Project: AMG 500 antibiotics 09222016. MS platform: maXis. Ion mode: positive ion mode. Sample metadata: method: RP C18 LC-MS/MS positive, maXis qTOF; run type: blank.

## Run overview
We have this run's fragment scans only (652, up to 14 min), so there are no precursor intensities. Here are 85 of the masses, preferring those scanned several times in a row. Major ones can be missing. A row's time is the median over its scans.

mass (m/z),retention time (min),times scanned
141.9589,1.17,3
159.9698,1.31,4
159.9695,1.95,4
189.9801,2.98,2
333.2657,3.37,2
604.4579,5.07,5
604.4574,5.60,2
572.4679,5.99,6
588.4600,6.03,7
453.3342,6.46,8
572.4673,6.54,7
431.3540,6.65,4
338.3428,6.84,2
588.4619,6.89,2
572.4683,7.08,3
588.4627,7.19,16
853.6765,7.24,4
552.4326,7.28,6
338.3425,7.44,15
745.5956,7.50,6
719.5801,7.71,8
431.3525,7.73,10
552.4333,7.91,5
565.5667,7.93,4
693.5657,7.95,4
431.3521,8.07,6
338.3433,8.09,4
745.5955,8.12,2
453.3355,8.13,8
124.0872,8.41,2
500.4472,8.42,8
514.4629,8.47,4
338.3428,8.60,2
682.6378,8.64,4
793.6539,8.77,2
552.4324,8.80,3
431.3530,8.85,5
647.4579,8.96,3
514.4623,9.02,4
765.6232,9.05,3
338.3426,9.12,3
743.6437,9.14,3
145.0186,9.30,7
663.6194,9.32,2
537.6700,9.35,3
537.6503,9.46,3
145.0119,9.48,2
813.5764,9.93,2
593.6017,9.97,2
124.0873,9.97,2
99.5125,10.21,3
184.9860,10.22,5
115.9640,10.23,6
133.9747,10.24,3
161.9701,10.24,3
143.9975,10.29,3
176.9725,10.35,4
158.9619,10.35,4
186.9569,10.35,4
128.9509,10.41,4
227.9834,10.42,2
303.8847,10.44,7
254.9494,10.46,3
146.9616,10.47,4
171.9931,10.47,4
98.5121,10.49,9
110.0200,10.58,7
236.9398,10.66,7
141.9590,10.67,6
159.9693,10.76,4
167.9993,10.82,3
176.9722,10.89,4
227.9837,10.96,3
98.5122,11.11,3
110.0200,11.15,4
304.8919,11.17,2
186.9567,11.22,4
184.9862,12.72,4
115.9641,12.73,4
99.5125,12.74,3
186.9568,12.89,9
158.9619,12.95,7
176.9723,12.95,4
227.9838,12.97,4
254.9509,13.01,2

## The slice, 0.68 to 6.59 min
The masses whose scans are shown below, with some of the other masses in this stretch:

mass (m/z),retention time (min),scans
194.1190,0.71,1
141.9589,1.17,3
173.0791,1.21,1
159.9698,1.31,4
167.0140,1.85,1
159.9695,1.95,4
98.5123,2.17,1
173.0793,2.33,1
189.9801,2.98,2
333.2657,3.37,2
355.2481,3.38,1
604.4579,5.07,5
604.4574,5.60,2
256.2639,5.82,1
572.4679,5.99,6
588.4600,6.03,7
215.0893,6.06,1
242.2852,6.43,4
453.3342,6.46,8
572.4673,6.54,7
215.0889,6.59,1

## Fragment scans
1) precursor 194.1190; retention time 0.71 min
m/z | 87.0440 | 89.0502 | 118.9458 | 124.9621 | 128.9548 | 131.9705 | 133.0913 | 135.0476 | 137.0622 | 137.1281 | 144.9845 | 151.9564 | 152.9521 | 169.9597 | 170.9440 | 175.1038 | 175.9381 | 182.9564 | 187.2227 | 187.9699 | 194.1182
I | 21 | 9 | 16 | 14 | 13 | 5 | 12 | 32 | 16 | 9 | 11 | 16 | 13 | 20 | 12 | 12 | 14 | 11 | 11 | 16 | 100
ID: Best ion formula, uncertain: C11H16NO2+. This scan alone may not settle the call. Much of the strong signal is not assigned to this ion.

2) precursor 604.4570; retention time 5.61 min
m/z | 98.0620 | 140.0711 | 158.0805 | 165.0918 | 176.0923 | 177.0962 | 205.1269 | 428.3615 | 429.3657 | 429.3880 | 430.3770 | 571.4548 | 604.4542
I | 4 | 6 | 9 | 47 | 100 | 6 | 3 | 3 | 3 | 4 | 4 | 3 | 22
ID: No confident formula. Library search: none.

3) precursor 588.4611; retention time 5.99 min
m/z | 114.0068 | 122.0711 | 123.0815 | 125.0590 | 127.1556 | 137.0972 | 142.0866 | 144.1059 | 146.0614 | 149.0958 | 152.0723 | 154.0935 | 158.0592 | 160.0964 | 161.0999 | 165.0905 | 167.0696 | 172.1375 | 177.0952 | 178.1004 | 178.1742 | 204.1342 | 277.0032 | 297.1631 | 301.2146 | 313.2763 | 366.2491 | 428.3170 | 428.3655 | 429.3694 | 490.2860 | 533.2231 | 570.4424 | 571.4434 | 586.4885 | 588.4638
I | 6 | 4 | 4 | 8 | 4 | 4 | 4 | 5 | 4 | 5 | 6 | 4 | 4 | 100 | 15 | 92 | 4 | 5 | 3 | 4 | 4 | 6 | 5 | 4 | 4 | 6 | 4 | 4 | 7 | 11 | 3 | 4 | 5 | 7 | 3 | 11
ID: Best ion formula, uncertain: C36H62NO5+. Confidence 0.61.
Peak assignments: 125.0590 C7H9O2+; 149.0958 C10H13O+; 160.0964 C7H14NO3+; 165.0905 C10H13O2+; 301.2146 C20H29O2+; 428.3170 C27H42NO3+; 588.4638 precursor

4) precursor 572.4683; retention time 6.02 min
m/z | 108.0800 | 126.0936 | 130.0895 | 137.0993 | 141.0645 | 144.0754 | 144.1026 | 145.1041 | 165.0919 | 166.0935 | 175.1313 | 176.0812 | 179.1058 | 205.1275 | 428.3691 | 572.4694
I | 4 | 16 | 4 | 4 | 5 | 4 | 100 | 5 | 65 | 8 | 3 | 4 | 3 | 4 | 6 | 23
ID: No confident formula. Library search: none.

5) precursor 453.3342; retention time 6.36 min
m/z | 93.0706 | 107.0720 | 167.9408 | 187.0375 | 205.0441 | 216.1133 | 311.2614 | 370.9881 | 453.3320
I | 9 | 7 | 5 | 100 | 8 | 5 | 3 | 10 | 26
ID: Best ion formula, uncertain: C30H45O3+. This scan alone may not settle the call.

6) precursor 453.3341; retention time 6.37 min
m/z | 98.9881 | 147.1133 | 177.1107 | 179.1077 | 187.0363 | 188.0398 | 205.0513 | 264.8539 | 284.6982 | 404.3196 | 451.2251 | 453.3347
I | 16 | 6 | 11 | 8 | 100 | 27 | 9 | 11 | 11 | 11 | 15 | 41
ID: Best ion formula, uncertain: C30H45O3+. This scan alone may not settle the call. Much of the strong signal is not assigned to this ion.

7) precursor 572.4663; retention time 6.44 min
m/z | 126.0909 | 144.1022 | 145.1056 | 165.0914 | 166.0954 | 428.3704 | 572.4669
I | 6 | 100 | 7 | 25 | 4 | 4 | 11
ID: Ion C36H62NO4+, likely [M+H]+ of C36H61NO4; structure open. Confidence 0.84.
Ranked candidates for C36H61NO4 [M+H]+: Cc1c(C)c2c(c(C)c1O)CC(OC(=O)C1CCN(C)CC1)C(C)(CCCC(C)CCCC(C)CCCC(C)C)O2 (in silico), p=0.19; none of these, p=0.81
Peak assignments: 126.0909 C7H12NO+; 144.1022 C7H14NO2+; 165.0914 C10H13O2+; 572.4669 precursor

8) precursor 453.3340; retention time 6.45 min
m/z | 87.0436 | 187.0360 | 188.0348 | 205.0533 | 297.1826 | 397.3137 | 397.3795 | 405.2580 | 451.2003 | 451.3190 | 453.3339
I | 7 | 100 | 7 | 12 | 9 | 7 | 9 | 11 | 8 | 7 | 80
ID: Best ion formula, uncertain: C30H45O3+. This scan alone may not settle the call. Much of the strong signal is not assigned to this ion.

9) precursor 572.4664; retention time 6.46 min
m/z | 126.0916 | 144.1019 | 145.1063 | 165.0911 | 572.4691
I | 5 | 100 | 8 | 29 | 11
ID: Best ion formula, uncertain: C36H62NO4+. Confidence 0.87. Likely class: Prenol lipids.
Peak assignments: 126.0916 C7H12NO+; 144.1019 C7H14NO2+; 165.0911 C10H13O2+; 572.4691 precursor

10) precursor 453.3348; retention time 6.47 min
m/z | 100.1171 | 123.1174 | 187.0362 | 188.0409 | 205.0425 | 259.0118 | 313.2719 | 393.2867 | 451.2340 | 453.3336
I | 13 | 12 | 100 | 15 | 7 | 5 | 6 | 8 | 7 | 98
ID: Best ion formula, uncertain: C28H46NaO3+. Confidence 0.58.
Ranked candidates for C28H46O3 [M+Na]+: Cc1c(O)cc2c(c1C=O)OC(C)(CCCC(C)CCCC(C)CCCC(C)C)CC2, p=0.11; Cc1cc(O)c(C=O)c2c1OC(C)(CCCC(C)CCCC(C)CCCC(C)C)CC2, p=0.10; CC(=O)c1c(O)ccc2c1OC(C)(CCCC(C)CCCC(C)CCCC(C)C)CC2, p=0.06; CC(=O)c1cc2c(cc1O)OC(C)(CCCC(C)CCCC(C)CCCC(C)C)CC2, p=0.04; none of these, p=0.69
Peak assignments: 123.1174 C9H15+; 187.0362 C9H8NaO3+; 313.2719 C19H37O3+; 453.3336 precursor

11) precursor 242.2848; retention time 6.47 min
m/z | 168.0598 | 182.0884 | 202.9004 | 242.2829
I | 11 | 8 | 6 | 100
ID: Best ion formula, uncertain: C16H36N+.

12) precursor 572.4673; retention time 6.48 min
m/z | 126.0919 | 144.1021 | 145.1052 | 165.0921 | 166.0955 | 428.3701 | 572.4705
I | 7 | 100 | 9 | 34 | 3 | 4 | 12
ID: Ion C36H62NO4+, likely [M+H]+ of C36H61NO4; structure open. Confidence 0.84.
Ranked candidates for C36H61NO4 [M+H]+: Cc1c(C)c2c(c(C)c1O)CC(OC(=O)C1CCN(C)CC1)C(C)(CCCC(C)CCCC(C)CCCC(C)C)O2 (in silico), p=0.19; none of these, p=0.81
Peak assignments: 126.0919 C7H12NO+; 144.1021 C7H14NO2+; 572.4705 precursor

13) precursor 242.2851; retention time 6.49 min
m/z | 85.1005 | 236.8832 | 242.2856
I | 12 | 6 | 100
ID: Ion formula C16H36N+; adduct and structure open. This scan alone may not settle the call. Confidence 0.90.
Peak assignments: 85.1005 C6H13+; 242.2856 precursor

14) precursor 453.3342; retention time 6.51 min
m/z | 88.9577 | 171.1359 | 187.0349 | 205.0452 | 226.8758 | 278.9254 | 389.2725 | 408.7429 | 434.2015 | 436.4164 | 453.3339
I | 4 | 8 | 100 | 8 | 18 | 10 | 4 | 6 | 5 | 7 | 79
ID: Best ion formula, uncertain: C30H45O3+. This scan alone may not settle the call. Much of the strong signal is not assigned to this ion.

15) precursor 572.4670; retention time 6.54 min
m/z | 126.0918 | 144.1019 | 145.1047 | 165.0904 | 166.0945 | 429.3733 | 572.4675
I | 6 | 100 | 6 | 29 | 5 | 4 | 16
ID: Ion C36H62NO4+, likely [M+H]+ of C36H61NO4; structure open. Confidence 0.84.
Ranked candidates for C36H61NO4 [M+H]+: Cc1c(C)c2c(c(C)c1O)CC(OC(=O)C1CCN(C)CC1)C(C)(CCCC(C)CCCC(C)CCCC(C)C)O2 (in silico), p=0.19; none of these, p=0.81
Peak assignments: 126.0918 C7H12NO+; 144.1019 C7H14NO2+; 165.0904 C10H13O2+; 429.3733 C29H49O2+; 572.4675 precursor

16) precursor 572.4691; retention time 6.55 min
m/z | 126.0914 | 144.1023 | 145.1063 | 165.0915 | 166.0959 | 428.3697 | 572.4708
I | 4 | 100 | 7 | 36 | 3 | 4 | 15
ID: Ion C36H62NO4+, likely [M+H]+ of C36H61NO4; structure open. Confidence 0.84.
Ranked candidates for C36H61NO4 [M+H]+: Cc1c(C)c2c(c(C)c1O)CC(OC(=O)C1CCN(C)CC1)C(C)(CCCC(C)CCCC(C)CCCC(C)C)O2 (in silico), p=0.19; none of these, p=0.81
Peak assignments: 144.1023 C7H14NO2+; 165.0915 C10H13O2+; 572.4708 precursor

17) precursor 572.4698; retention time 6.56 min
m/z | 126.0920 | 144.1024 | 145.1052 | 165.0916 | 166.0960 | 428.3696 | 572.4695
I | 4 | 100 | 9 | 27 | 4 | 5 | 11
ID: Ion C36H62NO4+, likely [M+H]+ of C36H61NO4; structure open. Confidence 0.83. Likely class: Prenol lipids.
Ranked candidates for C36H61NO4 [M+H]+: Cc1c(C)c2c(c(C)c1O)CC(OC(=O)C1CCN(C)CC1)C(C)(CCCC(C)CCCC(C)CCCC(C)C)O2 (in silico), p=0.19; none of these, p=0.81
Peak assignments: 126.0920 C7H12NO+; 144.1024 C7H14NO2+; 165.0916 C10H13O2+; 572.4695 precursor

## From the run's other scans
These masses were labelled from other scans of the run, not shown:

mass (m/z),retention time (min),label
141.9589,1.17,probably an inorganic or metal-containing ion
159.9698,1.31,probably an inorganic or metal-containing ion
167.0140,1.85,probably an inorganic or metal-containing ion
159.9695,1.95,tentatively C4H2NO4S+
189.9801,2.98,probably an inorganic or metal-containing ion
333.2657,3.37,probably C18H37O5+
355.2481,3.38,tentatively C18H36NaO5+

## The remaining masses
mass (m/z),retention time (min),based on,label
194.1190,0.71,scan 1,tentatively C11H16NO2+ (the spectrum may be mixed)
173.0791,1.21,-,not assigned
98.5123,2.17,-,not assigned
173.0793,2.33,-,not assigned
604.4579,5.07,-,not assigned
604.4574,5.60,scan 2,not assigned
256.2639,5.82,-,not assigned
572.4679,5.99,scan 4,not assigned
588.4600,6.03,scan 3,tentatively C36H62NO5+
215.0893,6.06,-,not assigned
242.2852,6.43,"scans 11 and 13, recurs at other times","tentatively C16H36N+ (perhaps background, or a peak's tail)"
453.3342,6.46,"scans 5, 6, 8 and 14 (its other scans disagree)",tentatively C30H45O3+
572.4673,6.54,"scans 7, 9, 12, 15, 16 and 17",probably C36H61NO4 [M+H]+
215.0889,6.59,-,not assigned